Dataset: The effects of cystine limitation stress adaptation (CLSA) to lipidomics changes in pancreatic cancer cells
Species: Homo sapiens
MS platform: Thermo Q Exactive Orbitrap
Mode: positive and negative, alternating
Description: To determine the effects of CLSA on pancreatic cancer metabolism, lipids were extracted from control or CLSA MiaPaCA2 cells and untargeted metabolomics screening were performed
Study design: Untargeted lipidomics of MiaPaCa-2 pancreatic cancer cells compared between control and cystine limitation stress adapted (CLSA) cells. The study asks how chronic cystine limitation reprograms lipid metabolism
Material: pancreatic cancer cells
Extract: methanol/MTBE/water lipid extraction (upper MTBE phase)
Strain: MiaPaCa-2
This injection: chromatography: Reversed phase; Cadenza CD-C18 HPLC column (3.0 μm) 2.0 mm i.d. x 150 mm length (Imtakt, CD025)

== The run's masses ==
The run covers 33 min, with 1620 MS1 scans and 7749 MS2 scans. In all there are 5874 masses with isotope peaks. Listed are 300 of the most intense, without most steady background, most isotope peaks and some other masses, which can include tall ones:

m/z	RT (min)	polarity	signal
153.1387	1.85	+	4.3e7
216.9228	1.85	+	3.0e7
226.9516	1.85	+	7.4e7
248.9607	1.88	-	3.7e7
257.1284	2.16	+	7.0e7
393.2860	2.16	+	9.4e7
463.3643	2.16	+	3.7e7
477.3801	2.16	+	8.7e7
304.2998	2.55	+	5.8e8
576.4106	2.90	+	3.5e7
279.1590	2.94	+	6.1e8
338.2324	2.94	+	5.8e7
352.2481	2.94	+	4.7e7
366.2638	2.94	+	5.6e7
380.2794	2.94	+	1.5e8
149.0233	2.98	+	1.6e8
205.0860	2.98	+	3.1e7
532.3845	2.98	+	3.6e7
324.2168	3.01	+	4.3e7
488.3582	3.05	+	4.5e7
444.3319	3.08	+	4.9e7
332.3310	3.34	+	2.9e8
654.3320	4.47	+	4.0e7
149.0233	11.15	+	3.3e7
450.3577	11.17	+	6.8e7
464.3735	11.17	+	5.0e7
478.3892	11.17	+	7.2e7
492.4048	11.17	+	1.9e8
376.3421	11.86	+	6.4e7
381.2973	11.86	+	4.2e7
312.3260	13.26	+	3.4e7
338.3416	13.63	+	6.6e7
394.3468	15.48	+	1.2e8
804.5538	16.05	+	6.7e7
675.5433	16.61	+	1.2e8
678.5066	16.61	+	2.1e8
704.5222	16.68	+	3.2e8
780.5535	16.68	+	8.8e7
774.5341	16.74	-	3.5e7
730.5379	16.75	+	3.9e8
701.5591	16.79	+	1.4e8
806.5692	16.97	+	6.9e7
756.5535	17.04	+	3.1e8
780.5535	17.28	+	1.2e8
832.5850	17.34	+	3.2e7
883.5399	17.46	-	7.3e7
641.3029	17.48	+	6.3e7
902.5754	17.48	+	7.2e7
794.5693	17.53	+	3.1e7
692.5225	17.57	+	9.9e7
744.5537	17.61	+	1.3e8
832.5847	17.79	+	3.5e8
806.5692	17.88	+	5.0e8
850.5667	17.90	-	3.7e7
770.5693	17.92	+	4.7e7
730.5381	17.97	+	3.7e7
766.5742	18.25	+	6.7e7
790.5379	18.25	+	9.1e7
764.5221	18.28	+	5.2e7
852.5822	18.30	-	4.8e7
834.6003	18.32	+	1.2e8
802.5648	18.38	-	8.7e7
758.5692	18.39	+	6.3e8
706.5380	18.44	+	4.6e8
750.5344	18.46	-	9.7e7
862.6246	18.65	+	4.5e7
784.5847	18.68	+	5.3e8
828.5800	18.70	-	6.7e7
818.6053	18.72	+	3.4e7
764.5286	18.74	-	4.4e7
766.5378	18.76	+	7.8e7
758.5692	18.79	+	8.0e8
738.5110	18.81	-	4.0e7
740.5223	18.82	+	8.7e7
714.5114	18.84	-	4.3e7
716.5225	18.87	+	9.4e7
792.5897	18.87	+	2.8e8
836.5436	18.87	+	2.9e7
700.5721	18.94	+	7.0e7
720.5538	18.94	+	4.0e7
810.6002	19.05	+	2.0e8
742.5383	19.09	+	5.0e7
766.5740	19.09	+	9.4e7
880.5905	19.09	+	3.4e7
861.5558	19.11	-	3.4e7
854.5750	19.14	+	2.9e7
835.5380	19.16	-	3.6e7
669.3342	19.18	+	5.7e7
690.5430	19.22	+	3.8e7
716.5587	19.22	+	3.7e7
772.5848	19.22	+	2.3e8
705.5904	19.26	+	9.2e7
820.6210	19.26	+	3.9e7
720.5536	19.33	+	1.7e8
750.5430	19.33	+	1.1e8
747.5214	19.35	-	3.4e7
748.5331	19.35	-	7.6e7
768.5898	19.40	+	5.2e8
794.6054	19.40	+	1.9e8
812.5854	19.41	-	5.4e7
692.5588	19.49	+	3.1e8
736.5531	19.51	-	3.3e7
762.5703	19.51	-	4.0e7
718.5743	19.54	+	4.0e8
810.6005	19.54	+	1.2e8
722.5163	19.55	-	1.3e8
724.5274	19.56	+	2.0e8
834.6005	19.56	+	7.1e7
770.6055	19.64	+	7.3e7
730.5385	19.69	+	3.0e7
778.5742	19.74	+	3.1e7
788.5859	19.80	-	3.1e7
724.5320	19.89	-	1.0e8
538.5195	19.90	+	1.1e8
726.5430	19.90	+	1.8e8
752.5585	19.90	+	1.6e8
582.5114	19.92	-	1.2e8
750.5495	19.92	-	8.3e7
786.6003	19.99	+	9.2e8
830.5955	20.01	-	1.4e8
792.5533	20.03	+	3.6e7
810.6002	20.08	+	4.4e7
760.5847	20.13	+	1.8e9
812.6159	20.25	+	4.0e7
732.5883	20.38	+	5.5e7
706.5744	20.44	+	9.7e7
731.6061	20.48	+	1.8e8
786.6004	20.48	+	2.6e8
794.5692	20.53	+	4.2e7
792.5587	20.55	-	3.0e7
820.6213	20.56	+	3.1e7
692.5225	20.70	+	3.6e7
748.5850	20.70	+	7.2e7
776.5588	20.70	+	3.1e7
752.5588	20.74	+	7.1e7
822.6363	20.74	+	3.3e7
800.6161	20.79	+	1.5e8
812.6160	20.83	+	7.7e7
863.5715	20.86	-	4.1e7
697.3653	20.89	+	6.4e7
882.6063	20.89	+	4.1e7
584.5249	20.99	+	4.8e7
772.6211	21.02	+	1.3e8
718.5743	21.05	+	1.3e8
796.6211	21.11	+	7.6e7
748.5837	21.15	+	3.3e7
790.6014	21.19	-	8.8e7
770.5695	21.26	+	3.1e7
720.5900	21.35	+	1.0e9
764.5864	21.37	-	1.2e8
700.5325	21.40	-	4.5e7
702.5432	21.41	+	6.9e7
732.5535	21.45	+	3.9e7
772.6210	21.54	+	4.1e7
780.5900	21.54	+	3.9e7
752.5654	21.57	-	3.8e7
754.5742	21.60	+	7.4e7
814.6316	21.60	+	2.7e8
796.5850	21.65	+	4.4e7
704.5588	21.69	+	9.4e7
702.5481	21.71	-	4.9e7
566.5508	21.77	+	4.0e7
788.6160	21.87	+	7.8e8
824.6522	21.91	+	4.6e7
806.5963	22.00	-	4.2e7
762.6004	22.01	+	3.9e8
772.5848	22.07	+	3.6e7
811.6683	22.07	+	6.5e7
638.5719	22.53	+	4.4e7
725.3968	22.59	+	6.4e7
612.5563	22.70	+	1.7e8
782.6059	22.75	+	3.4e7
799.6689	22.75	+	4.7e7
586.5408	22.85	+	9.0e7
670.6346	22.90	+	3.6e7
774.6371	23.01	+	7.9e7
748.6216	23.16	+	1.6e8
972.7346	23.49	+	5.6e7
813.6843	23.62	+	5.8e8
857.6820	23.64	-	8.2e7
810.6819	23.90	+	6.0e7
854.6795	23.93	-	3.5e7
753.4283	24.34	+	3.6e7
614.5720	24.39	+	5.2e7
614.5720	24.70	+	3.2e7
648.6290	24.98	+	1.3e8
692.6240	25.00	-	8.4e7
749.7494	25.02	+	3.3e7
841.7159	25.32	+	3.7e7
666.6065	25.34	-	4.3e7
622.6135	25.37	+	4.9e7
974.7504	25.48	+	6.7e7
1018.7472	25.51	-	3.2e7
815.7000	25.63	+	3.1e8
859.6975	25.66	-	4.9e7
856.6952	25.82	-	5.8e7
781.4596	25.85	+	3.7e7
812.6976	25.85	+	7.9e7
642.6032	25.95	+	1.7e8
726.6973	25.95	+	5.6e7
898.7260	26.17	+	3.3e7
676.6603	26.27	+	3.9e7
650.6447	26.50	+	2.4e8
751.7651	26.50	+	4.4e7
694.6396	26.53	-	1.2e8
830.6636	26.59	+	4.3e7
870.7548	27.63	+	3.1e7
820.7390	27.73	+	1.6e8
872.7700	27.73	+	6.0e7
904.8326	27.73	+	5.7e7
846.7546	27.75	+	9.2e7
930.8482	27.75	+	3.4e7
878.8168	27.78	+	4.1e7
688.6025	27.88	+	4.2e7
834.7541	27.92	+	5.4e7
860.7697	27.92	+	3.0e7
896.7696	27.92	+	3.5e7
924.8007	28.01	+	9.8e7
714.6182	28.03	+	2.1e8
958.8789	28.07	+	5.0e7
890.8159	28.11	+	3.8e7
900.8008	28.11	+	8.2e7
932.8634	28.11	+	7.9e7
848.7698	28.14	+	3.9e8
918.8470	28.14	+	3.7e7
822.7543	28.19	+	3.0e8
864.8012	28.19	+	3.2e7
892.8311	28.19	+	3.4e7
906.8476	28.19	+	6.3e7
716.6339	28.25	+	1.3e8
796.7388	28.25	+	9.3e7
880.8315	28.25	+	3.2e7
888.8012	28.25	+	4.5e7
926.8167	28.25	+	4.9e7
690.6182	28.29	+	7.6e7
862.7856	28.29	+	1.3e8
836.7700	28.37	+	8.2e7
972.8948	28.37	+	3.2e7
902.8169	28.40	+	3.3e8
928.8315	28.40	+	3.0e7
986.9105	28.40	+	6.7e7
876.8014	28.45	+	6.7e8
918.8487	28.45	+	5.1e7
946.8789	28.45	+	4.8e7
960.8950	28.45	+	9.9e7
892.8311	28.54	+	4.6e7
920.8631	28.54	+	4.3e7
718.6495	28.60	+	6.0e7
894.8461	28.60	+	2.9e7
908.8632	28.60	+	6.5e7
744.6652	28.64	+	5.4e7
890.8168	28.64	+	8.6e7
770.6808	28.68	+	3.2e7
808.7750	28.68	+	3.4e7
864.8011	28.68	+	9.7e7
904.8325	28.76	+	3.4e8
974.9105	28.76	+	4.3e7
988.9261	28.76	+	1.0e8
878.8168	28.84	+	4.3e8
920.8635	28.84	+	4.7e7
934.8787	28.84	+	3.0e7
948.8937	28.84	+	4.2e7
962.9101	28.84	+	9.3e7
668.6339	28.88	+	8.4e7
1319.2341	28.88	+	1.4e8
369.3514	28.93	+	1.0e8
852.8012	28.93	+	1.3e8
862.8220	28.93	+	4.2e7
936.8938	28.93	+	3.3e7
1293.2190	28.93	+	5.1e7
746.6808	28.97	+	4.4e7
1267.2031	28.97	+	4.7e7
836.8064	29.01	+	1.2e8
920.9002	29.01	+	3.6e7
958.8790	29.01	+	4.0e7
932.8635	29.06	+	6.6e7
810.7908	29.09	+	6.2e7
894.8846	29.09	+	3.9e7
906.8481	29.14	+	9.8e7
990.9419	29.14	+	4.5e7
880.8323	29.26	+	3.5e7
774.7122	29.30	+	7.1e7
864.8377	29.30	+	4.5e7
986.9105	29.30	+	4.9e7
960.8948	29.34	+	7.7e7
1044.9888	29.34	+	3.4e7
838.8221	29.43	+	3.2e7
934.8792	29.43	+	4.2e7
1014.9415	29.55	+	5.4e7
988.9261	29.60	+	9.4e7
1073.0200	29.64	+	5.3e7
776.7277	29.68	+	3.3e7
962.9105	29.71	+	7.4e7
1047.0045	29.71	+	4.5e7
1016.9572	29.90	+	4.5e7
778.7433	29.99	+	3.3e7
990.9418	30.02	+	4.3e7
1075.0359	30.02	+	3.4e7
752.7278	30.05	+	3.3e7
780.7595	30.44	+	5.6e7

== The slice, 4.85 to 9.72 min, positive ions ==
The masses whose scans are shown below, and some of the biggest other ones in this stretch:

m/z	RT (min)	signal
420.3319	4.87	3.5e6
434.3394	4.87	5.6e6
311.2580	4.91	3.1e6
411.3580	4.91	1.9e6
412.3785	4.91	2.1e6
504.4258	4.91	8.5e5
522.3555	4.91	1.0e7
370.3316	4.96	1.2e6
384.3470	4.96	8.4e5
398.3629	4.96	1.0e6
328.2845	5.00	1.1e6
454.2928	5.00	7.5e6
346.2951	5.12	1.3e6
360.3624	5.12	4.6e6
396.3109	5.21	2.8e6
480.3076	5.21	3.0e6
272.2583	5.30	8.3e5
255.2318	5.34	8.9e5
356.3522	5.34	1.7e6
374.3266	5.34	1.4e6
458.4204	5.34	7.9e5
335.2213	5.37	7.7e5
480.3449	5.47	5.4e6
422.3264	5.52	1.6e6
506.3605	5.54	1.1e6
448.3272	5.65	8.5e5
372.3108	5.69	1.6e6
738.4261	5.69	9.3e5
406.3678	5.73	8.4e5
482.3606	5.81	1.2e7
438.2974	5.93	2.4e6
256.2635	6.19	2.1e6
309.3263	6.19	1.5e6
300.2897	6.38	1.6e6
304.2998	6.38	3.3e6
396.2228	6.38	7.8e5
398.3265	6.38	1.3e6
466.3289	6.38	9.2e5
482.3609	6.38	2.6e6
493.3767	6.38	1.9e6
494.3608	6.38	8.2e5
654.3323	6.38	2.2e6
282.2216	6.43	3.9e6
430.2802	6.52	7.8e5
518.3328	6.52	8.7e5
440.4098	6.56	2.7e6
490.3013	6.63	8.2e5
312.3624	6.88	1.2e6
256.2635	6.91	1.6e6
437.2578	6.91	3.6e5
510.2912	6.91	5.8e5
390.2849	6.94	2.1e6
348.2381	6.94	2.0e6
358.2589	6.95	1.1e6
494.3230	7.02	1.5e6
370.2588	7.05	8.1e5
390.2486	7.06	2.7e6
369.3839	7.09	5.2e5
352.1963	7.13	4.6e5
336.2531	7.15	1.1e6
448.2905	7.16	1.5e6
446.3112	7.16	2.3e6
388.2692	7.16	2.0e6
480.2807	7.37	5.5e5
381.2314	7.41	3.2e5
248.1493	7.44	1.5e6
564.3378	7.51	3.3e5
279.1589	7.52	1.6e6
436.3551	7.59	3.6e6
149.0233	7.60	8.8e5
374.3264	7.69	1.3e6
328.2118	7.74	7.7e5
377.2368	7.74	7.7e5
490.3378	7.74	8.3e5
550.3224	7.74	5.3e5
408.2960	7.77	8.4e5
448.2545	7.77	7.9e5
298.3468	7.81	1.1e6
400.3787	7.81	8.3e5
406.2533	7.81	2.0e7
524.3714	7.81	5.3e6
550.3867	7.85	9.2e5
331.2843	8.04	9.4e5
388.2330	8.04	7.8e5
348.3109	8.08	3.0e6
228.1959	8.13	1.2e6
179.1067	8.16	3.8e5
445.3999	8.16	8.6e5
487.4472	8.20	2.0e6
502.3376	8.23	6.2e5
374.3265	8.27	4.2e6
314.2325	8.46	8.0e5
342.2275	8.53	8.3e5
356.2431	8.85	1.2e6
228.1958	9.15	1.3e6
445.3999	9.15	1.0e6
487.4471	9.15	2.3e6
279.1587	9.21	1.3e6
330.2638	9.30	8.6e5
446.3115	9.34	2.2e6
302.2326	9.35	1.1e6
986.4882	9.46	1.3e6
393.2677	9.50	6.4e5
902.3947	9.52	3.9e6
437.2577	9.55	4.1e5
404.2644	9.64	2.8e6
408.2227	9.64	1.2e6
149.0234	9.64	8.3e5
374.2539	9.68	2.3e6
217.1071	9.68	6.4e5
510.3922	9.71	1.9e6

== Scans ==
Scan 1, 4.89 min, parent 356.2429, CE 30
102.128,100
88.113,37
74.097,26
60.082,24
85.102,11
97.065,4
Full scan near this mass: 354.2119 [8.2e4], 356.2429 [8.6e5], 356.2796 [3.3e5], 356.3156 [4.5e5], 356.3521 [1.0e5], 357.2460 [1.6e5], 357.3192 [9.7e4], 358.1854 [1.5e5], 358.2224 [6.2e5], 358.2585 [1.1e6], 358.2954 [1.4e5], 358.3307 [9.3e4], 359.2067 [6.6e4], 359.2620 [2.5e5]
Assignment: Ion formula probably C19H34NO5+. Estimated probability 0.87. The spectrum may be mixed.
Possible structures for C19H30O5 [M+NH4]+ (probability): Dodecyl gallate, CCCCCCCCCCCCOC(=O)c1cc(O)c(O)c(O)c1 (0.18) | something else (0.82)
Annotated peaks: 102.128 C6H16N+ | 97.065 C6H9O+ | 88.113 C5H14N+ | 85.102 C6H13+ | 74.097 C4H12N+ | 60.082 C3H10N+

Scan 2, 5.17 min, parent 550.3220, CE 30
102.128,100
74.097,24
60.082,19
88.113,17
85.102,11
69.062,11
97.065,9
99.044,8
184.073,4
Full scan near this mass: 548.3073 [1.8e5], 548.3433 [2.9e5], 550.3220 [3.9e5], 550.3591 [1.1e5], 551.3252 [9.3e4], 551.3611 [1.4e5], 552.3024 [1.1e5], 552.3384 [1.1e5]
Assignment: Candidate ion formulas, none certain: C26H48NO11+ 0.79. Assuming C26H48NO11+: fragments: 99.044 C5H7O2+, 97.065 C6H9O+, 85.102 C6H13+.

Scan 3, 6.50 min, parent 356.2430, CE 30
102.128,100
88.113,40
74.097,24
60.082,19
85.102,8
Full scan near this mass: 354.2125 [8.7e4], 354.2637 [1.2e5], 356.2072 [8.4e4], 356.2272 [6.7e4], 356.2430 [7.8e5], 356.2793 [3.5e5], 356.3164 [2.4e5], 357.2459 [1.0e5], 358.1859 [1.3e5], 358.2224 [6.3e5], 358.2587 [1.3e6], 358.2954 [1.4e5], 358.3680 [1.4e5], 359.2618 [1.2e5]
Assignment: Ion formula probably C19H34NO5+. Estimated probability 0.87.
Possible structures for C19H30O5 [M+NH4]+ (probability): Dodecyl gallate, CCCCCCCCCCCCOC(=O)c1cc(O)c(O)c(O)c1 (0.18) | something else (0.82)
Annotated peaks: 102.128 C6H16N+ | 88.113 C5H14N+ | 85.102 C6H13+ | 74.097 C4H12N+ | 60.082 C3H10N+

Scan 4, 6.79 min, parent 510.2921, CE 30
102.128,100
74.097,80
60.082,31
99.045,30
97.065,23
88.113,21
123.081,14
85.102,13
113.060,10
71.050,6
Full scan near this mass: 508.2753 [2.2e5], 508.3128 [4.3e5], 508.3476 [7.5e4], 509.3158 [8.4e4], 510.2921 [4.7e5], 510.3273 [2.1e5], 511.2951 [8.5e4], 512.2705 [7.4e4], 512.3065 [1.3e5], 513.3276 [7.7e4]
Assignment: Low-mass fragments fit 123.081 C8H11O+, 113.060 C6H9O2+, 102.128 C6H16N+, 99.045 C5H7O2+, 97.065 C6H9O+, 88.113 C5H14N+, 85.102 C6H13+, 74.097 C4H12N+, 71.050 C4H7O+.

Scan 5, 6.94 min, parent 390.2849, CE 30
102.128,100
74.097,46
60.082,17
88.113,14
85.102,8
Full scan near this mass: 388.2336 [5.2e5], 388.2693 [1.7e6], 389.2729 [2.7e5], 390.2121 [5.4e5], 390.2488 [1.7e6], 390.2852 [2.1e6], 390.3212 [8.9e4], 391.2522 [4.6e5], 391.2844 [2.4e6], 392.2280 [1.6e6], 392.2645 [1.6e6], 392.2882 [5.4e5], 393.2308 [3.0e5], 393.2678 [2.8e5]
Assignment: Low-mass fragments fit 102.128 C6H16N+, 88.113 C5H14N+, 85.102 C6H13+, 74.097 C4H12N+. The spectrum may be mixed.

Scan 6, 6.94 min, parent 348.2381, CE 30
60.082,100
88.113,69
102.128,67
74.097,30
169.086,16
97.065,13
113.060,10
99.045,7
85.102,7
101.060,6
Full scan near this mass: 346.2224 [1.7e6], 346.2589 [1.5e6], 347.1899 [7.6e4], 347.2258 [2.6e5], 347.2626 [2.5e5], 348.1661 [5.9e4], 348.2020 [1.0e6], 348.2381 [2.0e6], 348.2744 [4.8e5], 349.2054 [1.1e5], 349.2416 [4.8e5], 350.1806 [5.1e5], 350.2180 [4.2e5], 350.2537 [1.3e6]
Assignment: Ion formula probably C17H34NO6+. Estimated probability 0.85.
Annotated peaks: 169.086 C9H13O3+ | 113.060 C6H9O2+ | 101.060 C5H9O2+ | 99.045 C5H7O2+ | 97.065 C6H9O+ | 85.102 C6H13+

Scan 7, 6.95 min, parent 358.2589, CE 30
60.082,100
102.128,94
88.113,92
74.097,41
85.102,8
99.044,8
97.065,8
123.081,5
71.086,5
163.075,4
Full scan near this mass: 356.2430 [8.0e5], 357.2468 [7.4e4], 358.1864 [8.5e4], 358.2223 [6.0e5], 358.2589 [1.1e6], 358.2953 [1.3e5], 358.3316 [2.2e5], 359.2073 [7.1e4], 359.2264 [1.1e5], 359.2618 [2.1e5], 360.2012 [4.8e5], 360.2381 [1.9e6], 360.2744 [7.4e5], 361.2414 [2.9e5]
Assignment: Ion formula probably C19H36NO5+. Estimated probability 0.79.
Annotated peaks: 163.075 C10H11O2+ | 123.081 C8H11O+ | 102.128 C6H16N+ | 99.044 C5H7O2+ | 97.065 C6H9O+ | 88.113 C5H14N+ | 85.102 C6H13+ | 74.097 C4H12N+ | 71.086 C5H11+ | 60.082 C3H10N+

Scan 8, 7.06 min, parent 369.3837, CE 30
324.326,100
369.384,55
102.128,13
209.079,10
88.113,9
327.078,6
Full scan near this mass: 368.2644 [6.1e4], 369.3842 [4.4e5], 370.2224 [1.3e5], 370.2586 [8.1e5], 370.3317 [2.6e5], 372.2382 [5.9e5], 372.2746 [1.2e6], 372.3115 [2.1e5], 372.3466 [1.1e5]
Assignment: [M+H]+ of C23H48N2O; a weak lead is Stearamidopropyl dimethylamine, CCCCCCCCCCCCCCCCCC(=O)NCCCN(C)C or something close to it. This spectrum alone may not be enough to confirm it. Estimated probability 0.51.
Annotated peaks: 369.384 precursor | 324.326 C21H42NO+ (loss of C2H7N) | 102.128 C6H16N+ | 88.113 C5H14N+

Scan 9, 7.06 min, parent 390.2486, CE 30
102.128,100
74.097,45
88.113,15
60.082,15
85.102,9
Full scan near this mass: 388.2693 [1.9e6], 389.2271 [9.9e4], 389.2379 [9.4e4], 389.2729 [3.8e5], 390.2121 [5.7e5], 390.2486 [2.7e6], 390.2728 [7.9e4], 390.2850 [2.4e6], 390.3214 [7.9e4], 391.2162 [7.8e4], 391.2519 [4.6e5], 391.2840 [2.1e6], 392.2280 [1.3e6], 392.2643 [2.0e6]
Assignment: Ion formula probably C19H36NO7+. Estimated probability 0.70. The spectrum may be mixed.
Annotated peaks: 85.102 C6H13+

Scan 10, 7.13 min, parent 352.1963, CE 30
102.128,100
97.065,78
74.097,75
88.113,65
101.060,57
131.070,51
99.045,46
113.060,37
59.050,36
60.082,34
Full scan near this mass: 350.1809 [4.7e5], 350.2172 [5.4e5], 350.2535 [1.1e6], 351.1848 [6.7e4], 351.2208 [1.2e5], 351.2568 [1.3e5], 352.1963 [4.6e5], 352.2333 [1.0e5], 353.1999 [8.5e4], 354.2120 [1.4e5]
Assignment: Ion formula probably C15H30NO8+. Estimated probability 0.78.
Annotated peaks: 131.070 C6H11O3+ | 113.060 C6H9O2+ | 101.060 C5H9O2+ | 99.045 C5H7O2+ | 97.065 C6H9O+ | 59.050 C3H7O+

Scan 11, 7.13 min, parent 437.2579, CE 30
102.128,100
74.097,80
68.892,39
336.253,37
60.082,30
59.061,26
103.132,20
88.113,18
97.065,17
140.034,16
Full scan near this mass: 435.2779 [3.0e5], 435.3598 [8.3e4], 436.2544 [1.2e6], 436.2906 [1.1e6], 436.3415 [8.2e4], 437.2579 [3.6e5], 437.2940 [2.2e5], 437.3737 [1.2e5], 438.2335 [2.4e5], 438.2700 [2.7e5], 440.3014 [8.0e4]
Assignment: Low-mass fragments fit 140.034 C6H6NO3+, 102.128 C6H16N+, 97.065 C6H9O+, 88.113 C5H14N+, 74.097 C4H12N+, 60.082 C3H10N+.

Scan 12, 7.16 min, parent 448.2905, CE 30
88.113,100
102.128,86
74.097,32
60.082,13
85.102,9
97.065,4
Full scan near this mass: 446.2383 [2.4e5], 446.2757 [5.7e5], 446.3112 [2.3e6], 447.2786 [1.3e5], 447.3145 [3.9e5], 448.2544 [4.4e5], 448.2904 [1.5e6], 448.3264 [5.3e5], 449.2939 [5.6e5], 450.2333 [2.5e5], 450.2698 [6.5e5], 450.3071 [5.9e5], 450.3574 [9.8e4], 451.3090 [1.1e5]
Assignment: Candidate ion formulas, none certain: C22H42NO8+ 0.85. Assuming C22H42NO8+: peaks explained: 97.065 C6H9O+, 85.102 C6H13+.

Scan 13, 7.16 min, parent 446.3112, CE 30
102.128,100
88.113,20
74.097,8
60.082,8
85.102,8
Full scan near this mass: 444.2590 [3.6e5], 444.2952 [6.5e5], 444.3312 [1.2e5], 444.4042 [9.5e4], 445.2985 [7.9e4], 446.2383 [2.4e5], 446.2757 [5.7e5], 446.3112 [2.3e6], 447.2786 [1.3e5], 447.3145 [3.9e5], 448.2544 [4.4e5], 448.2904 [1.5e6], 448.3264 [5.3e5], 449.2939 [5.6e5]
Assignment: Candidate ion formulas, none certain: C23H44NO7+ 0.88. Assuming C23H44NO7+: assigned ions: 102.128 C6H16N+, 88.113 C5H14N+, 85.102 C6H13+, 74.097 C4H12N+, 60.082 C3H10N+.

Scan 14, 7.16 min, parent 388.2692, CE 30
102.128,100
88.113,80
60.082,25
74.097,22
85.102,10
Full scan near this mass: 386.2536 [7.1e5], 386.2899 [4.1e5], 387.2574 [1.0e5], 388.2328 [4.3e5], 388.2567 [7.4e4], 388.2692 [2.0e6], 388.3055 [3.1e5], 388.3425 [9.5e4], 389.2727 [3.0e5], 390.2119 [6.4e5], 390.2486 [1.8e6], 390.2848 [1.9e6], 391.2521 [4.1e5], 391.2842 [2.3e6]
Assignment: Ion formula probably C20H38NO6+. Estimated probability 0.81.
Annotated peaks: 85.102 C6H13+

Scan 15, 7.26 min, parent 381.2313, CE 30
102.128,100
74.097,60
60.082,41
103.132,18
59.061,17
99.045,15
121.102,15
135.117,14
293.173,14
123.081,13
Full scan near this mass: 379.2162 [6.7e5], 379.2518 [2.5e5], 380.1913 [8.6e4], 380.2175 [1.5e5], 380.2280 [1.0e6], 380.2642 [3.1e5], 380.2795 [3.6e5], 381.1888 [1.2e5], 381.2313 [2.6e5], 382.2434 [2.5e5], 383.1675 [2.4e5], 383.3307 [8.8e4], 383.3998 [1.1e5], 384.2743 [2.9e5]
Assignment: Low-mass fragments fit 135.117 C10H15+, 123.081 C8H11O+, 121.102 C9H13+, 102.128 C6H16N+, 99.045 C5H7O2+, 74.097 C4H12N+.

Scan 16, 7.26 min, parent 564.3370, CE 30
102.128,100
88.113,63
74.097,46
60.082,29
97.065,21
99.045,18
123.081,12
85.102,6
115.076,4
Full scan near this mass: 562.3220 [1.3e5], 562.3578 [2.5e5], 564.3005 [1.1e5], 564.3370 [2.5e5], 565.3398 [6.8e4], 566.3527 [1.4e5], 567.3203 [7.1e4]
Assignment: Candidate ion formulas, none certain: C27H50NO11+ 0.68. Assuming C27H50NO11+: fragments: 123.081 C8H11O+, 115.076 C6H11O2+, 99.045 C5H7O2+, 97.065 C6H9O+, 85.102 C6H13+.

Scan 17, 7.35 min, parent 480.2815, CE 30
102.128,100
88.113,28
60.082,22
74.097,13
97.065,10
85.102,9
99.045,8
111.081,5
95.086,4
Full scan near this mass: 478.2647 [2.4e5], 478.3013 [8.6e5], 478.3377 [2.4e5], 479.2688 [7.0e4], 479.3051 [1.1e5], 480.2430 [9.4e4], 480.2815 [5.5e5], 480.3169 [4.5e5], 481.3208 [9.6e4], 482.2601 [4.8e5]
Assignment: Low-mass fragments fit 102.128 C6H16N+, 99.045 C5H7O2+, 97.065 C6H9O+, 88.113 C5H14N+, 85.102 C6H13+, 74.097 C4H12N+. Candidate ion formulas, none certain: C22H42NO10+ 0.43.

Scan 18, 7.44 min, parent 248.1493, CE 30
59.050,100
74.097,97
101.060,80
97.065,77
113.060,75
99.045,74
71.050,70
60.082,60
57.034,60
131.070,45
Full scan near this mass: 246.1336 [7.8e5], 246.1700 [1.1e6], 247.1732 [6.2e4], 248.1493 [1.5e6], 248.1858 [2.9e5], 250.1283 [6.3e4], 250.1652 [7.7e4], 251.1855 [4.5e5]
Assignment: Ion formula probably C11H22NO5+. Estimated probability 0.87.
Annotated peaks: 131.070 C6H11O3+ | 113.060 C6H9O2+ | 101.060 C5H9O2+ | 99.045 C5H7O2+ | 97.065 C6H9O+ | 71.050 C4H7O+ | 59.050 C3H7O+ | 57.034 C3H5O+

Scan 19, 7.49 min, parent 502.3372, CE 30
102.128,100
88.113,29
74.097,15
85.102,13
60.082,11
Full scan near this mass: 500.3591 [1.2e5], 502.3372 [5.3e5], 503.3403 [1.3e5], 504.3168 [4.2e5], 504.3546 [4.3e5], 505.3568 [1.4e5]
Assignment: Candidate ion formulas, none certain: C26H48NO8+ 0.86. Assuming C26H48NO8+: assigned product ions: 102.128 C6H16N+, 88.113 C5H14N+, 85.102 C6H13+, 74.097 C4H12N+, 60.082 C3H10N+.

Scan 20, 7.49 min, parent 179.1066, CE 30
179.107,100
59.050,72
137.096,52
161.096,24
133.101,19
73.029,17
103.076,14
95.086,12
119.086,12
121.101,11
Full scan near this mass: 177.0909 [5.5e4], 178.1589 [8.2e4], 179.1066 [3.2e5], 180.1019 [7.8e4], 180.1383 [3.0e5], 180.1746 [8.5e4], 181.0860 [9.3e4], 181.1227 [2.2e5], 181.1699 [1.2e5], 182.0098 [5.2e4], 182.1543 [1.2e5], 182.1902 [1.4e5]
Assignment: C11H15O2+; most likely C11H14O2 as [M+H]+. No structure assigned. Estimated probability 0.81.
Annotated peaks: 179.107 precursor | 161.096 C11H13O+ (loss of H2O) | 137.096 C9H13O+ (loss of C2H2O) | 133.101 C10H13+ (loss of CH2O2) | 121.101 C9H13+ (loss of C2H2O2) | 119.086 C9H11+ (loss of C2H4O2) | 103.076 C5H11O2+ (loss of C6H4) | 95.086 C7H11+ (loss of C4H4O2) | 73.029 C3H5O2+ | 59.050 C3H7O+

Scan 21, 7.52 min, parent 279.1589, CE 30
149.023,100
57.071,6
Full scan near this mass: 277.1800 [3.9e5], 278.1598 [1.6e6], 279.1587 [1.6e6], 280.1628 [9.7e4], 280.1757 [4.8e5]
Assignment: Composition C16H23O4+; not identified further. Estimated probability 1.00. Class: Benzene and substituted derivatives.
Annotated peaks: 149.023 C8H5O3+ | 57.071 C4H9+

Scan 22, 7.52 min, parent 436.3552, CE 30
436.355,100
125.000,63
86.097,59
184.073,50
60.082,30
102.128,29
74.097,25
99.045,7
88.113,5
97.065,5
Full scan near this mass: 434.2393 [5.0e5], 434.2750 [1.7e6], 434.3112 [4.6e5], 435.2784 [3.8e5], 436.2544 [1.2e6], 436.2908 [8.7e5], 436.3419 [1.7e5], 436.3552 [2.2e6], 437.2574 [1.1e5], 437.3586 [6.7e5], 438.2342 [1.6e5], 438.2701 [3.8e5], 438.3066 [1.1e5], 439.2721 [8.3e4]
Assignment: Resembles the [M]+ spectrum of Miltefosine (CCCCCCCCCCCCCCCCOP(=O)(O)OCC[N+](C)(C)C, m/z 408.3237); the precursor differs by +C2H4. That gives C23H51NO4P+. Likely change: C2H4 more (chain two carbons longer, or two methyls). The scaffold is a hypothesis.
Annotated peaks: 436.355 precursor | 184.073 C5H15NO4P+ | 125.000 C2H6O4P+ | 88.113 C5H14N+ | 86.097 C5H12N+ | 60.082 C3H10N+

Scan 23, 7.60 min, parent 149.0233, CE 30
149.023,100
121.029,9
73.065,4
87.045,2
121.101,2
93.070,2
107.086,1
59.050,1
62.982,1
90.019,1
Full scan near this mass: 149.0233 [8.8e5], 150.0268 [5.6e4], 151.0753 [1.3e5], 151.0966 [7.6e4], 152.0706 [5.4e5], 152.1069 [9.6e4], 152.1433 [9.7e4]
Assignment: Composition C8H5O3+; not identified further.

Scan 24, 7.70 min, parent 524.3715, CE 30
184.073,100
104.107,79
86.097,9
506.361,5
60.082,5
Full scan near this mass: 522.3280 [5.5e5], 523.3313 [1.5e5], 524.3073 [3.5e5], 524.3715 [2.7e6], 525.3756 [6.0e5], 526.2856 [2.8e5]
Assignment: Fragments are those of a lysophosphatidylcholine. Mass fits LPC 18:0, C26H54NO7P, as [M+H]+. Branching and the place of the chain on the backbone are not determined.
Annotated peaks: 506.361 C26H53NO6P+ (loss of H2O) | 184.073 C5H15NO4P+ | 104.107 C5H14NO+ | 86.097 C5H12N+ | 60.082 C3H10N+

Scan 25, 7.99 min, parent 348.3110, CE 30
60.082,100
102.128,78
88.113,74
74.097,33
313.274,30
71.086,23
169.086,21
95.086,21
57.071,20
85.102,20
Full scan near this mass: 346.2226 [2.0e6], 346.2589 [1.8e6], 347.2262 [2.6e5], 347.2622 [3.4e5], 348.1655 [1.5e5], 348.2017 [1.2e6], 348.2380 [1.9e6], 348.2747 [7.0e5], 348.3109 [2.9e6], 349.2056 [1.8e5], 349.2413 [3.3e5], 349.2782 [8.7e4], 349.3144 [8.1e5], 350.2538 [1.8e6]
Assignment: Composition C19H42NO4+; not identified further. Estimated probability 1.00.
Annotated peaks: 313.274 C19H37O3+ (loss of H2O + NH3) | 95.086 C7H11+ | 85.102 C6H13+ | 71.086 C5H11+ | 57.071 C4H9+

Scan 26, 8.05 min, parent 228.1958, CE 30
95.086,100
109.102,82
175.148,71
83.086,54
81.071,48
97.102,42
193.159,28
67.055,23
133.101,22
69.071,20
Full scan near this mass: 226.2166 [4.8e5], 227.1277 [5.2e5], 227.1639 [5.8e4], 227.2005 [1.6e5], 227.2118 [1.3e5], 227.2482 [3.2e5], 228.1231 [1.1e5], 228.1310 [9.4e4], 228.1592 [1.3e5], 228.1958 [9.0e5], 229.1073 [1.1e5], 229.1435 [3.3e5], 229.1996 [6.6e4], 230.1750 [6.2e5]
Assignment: Composition C13H26NO2+; not identified further. Estimated probability 1.00. Class: Fatty Acyls.
Annotated peaks: 193.159 C13H21O+ (loss of H2O + NH3) | 175.148 C13H19+ (loss of 2 H2O + NH3) | 133.101 C10H13+ | 109.102 C8H13+ | 97.102 C7H13+ | 95.086 C7H11+ | 83.086 C6H11+ | 81.071 C6H9+ | 69.071 C5H9+ | 67.055 C5H7+

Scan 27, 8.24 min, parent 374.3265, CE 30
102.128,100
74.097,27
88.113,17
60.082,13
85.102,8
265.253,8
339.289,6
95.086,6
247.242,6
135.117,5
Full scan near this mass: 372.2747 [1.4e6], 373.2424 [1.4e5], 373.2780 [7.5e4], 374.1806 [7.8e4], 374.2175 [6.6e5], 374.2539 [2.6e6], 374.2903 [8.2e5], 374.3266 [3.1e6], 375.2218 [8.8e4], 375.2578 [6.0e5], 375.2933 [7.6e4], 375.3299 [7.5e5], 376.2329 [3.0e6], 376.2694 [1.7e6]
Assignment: Composition C21H44NO4+; not identified further. Estimated probability 1.00.
Annotated peaks: 339.289 C21H39O3+ (loss of H2O + NH3) | 265.253 C18H33O+ | 247.242 C18H31+ | 135.117 C10H15+ | 95.086 C7H11+ | 85.102 C6H13+

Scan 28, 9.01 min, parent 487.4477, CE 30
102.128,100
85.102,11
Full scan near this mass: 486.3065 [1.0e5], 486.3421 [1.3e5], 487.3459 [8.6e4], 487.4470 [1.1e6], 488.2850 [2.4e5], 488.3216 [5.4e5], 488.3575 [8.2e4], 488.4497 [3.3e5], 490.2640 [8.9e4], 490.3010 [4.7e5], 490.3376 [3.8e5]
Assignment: Candidate ion formulas, none certain: C28H59N2O4+ 0.75. Assuming C28H59N2O4+: fragments: 102.128 C6H16N+, 85.102 C6H13+.

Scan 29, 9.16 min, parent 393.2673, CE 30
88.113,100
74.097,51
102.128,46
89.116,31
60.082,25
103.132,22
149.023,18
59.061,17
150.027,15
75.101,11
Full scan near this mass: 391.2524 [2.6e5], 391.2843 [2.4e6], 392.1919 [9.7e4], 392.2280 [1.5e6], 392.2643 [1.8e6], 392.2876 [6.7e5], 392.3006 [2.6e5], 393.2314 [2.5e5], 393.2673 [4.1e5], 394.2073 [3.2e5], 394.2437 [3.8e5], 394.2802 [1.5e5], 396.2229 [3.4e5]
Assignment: Low-mass fragments fit 102.128 C6H16N+, 88.113 C5H14N+, 74.097 C4H12N+.

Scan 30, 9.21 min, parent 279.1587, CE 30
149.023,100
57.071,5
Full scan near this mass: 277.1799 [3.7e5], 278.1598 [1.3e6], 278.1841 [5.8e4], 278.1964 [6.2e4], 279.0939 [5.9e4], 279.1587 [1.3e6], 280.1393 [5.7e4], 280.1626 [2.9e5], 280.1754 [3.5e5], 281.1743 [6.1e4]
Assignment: Likely Dibutyl phthalate, CCCCOC(=O)c1ccccc1C(=O)OCCCC or a close isomer (C16H22O4, [M+H]+). Estimated probability 0.75. Class: Benzene and substituted derivatives.
Annotated peaks: 149.023 C8H5O3+ | 57.071 C4H9+

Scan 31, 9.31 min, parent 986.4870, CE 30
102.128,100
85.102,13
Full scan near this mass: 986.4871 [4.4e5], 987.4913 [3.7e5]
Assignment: Low-mass fragments fit 102.128 C6H16N+, 85.102 C6H13+.

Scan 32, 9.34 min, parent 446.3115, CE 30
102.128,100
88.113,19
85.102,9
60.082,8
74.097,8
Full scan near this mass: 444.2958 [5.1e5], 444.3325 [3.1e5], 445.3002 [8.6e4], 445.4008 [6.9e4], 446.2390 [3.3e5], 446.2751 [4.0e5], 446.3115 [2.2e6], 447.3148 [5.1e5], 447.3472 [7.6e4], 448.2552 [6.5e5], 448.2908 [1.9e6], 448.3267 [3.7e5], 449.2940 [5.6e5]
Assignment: Candidate ion formulas, none certain: C23H44NO7+ 0.89. Assuming C23H44NO7+: assigned ions: 102.128 C6H16N+, 88.113 C5H14N+, 85.102 C6H13+, 74.097 C4H12N+, 60.082 C3H10N+.

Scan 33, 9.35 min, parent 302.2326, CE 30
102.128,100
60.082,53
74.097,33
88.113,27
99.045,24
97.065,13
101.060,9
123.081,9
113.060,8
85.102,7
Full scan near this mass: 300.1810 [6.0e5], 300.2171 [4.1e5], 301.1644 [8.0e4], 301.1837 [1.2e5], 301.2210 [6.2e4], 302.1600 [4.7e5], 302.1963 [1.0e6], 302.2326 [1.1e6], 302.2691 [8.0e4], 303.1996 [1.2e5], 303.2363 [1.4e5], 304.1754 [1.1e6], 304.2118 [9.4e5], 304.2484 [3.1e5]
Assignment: Ion formula probably C16H32NO4+. Estimated probability 0.78. The spectrum may be mixed.
Annotated peaks: 123.081 C8H11O+ | 113.060 C6H9O2+ | 101.060 C5H9O2+ | 99.045 C5H7O2+ | 97.065 C6H9O+ | 85.102 C6H13+

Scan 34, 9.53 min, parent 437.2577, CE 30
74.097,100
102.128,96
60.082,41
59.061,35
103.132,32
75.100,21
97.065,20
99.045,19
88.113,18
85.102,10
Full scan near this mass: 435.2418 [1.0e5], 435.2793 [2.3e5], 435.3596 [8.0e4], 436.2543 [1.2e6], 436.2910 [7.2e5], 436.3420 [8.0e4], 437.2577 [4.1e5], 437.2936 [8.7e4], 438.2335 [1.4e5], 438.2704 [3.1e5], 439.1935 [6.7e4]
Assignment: Low-mass fragments fit 102.128 C6H16N+, 99.045 C5H7O2+, 97.065 C6H9O+, 88.113 C5H14N+, 85.102 C6H13+, 74.097 C4H12N+.

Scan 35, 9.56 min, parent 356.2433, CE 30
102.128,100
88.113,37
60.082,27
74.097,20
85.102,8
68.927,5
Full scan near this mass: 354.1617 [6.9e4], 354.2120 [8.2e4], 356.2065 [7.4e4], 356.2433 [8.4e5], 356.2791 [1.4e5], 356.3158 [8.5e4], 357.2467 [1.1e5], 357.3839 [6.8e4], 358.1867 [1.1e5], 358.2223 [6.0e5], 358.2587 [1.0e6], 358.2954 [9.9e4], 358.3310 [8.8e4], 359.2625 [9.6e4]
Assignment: Ion formula probably C19H34NO5+. Estimated probability 0.87.
Possible structures for C19H30O5 [M+NH4]+ (probability): Dodecyl gallate, CCCCCCCCCCCCOC(=O)c1cc(O)c(O)c(O)c1 (0.18) | something else (0.82)
Annotated peaks: 102.128 C6H16N+ | 88.113 C5H14N+ | 85.102 C6H13+ | 74.097 C4H12N+ | 60.082 C3H10N+

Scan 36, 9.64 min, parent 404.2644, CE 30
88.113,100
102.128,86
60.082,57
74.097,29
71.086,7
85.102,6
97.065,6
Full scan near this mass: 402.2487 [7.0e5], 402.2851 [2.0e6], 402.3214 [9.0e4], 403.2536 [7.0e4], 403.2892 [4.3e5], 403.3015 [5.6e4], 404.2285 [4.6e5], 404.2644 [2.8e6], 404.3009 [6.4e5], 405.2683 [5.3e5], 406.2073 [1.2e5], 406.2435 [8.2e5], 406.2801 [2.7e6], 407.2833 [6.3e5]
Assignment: Low-mass fragments fit 102.128 C6H16N+, 97.065 C6H9O+, 88.113 C5H14N+, 85.102 C6H13+, 74.097 C4H12N+, 71.086 C5H11+.

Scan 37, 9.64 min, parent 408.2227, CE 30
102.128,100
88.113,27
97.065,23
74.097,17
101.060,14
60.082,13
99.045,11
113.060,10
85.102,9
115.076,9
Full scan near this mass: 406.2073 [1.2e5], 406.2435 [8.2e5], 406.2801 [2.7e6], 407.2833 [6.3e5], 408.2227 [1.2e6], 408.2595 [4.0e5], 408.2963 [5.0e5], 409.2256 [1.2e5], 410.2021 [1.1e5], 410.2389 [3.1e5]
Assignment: Ion formula probably C18H34NO9+. Estimated probability 0.78.
Annotated peaks: 115.076 C6H11O2+ | 113.060 C6H9O2+ | 101.060 C5H9O2+ | 99.045 C5H7O2+ | 97.065 C6H9O+ | 85.102 C6H13+

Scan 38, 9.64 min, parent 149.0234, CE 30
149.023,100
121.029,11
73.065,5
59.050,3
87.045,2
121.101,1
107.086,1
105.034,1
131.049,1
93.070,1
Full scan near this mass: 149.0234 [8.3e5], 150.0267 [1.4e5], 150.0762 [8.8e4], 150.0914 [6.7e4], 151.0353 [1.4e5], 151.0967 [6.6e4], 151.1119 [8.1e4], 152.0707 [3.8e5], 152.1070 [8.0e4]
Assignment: Composition C8H5O3+; not identified further.

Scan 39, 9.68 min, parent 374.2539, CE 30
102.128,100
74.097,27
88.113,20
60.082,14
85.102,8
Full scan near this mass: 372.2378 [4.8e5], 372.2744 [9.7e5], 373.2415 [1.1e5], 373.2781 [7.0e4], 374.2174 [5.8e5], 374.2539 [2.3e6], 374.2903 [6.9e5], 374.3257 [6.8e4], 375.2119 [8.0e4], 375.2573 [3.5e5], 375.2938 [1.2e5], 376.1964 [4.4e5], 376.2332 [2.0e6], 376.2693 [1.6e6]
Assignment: Ion formula probably C19H36NO6+. Estimated probability 0.62.
Annotated peaks: 102.128 C6H16N+ | 88.113 C5H14N+ | 85.102 C6H13+ | 74.097 C4H12N+ | 60.082 C3H10N+

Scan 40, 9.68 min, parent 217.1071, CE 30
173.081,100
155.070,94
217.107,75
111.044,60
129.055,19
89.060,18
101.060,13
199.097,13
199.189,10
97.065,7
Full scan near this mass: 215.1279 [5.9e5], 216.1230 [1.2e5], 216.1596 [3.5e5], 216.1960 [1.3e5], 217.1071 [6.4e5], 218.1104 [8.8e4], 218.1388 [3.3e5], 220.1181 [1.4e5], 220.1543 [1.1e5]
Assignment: [M+H]+ of C10H16O5; a weak lead is Lactone G (AA-DEG), O=C1CCCCC(=O)OCCOCCO1 or something close to it. Estimated probability 0.61.
Possible structures for C10H16O5 [M+H]+ (probability): Lactone G (AA-DEG), O=C1CCCCC(=O)OCCOCCO1 (0.30) | something else (0.70)
Annotated peaks: 217.107 precursor | 199.097 C10H15O4+ (loss of H2O) | 173.081 C8H13O4+ (loss of C2H4O) | 155.070 C8H11O3+ (loss of C2H6O2) | 129.055 C6H9O3+ (loss of C4H8O2) | 111.044 C6H7O2+ | 101.060 C5H9O2+ | 97.065 C6H9O+ | 89.060 C4H9O2+

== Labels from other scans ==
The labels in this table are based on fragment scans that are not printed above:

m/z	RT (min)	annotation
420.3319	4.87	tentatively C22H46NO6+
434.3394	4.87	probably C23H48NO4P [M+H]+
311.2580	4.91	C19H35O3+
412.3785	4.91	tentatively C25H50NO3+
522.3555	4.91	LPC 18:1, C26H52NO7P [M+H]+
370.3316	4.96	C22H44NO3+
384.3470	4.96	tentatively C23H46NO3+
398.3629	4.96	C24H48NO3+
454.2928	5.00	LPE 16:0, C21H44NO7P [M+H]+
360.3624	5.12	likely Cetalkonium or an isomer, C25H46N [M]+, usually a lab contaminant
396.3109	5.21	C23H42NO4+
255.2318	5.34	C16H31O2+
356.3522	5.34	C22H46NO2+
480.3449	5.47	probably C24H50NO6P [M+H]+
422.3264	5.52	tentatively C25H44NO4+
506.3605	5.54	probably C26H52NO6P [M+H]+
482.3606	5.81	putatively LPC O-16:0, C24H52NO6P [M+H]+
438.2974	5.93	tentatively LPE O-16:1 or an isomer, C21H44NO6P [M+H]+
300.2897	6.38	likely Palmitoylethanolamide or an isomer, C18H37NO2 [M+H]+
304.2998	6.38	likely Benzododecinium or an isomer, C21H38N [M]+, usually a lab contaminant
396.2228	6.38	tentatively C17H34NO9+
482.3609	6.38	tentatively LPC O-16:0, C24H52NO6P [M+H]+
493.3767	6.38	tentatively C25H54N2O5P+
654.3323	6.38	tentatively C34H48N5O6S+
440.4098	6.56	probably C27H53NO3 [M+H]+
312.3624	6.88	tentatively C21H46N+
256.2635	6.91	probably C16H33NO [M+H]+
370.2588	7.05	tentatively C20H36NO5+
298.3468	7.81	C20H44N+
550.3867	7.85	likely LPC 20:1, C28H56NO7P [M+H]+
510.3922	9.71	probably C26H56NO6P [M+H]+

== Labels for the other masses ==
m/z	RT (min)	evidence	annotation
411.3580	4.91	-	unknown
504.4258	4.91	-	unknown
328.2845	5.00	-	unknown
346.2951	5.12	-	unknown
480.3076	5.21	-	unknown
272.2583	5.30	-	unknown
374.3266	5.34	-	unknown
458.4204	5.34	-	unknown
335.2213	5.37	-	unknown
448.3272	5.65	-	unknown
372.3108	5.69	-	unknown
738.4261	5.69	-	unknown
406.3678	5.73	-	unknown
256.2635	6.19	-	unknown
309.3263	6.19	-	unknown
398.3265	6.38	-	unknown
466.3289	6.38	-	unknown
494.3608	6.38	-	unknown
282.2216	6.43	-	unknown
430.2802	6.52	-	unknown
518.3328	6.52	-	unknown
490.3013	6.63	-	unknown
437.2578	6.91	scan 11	unknown
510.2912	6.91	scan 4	unknown
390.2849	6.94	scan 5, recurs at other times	unknown (perhaps background, or a peak's tail)
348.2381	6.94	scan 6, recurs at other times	tentatively C17H34NO6+ (perhaps background, or a peak's tail)
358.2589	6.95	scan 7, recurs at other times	tentatively C19H36NO5+ (perhaps background, or a peak's tail)
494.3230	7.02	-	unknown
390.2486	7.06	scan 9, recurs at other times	tentatively C19H36NO7+ (the spectrum may be mixed) (perhaps background, or a peak's tail)
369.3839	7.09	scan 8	tentatively Stearamidopropyl dimethylamine or an isomer, C23H48N2O [M+H]+, usually a lab contaminant
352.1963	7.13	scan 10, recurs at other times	tentatively C15H30NO8+ (perhaps background, or a peak's tail)
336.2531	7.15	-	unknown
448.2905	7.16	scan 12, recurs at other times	unknown (perhaps background, or a peak's tail)
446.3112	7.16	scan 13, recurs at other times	unknown (perhaps background, or a peak's tail)
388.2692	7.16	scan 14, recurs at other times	tentatively C20H38NO6+ (perhaps background, or a peak's tail)
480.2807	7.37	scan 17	unknown
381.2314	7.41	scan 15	unknown
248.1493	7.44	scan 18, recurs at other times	tentatively C11H22NO5+ (perhaps background, or a peak's tail)
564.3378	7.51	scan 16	unknown
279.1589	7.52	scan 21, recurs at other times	C16H23O4+ (perhaps background, or a peak's tail)
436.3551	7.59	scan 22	C23H51NO4P+
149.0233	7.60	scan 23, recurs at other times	probably C8H5O3+ (perhaps background, or a peak's tail)
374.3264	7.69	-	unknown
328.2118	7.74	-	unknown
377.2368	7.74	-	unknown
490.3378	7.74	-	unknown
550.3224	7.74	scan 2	unknown
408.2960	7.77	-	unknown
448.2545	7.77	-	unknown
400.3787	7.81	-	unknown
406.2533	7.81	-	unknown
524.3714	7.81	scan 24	LPC 18:0, C26H54NO7P [M+H]+
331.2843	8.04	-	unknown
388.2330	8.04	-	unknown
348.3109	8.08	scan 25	C19H42NO4+
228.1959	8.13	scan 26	C13H26NO2+
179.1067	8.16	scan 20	probably C11H14O2 [M+H]+
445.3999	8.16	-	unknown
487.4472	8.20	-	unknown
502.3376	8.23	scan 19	unknown
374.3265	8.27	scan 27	C21H44NO4+
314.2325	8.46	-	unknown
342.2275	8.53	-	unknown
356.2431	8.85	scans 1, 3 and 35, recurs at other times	tentatively C19H34NO5+ (the spectrum may be mixed) (perhaps background, or a peak's tail)
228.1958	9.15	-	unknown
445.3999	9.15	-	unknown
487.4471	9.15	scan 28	unknown
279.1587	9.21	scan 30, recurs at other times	likely Dibutyl phthalate or an isomer, C16H22O4 [M+H]+, usually a lab contaminant (perhaps background, or a peak's tail)
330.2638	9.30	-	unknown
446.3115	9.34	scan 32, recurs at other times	unknown (perhaps background, or a peak's tail)
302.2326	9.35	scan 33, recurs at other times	tentatively C16H32NO4+ (the spectrum may be mixed) (perhaps background, or a peak's tail)
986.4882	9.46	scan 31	unknown
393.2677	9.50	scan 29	unknown
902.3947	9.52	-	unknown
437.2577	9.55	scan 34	unknown
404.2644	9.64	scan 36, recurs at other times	unknown (perhaps background, or a peak's tail)
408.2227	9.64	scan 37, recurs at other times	tentatively C18H34NO9+ (perhaps background, or a peak's tail)
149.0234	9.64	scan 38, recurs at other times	probably C8H5O3+ (perhaps background, or a peak's tail)
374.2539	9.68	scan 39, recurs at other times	tentatively C19H36NO6+ (perhaps background, or a peak's tail)
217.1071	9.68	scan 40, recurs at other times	tentatively Lactone G (AA-DEG) or an isomer, C10H16O5 [M+H]+, usually a lab contaminant (perhaps background, or a peak's tail)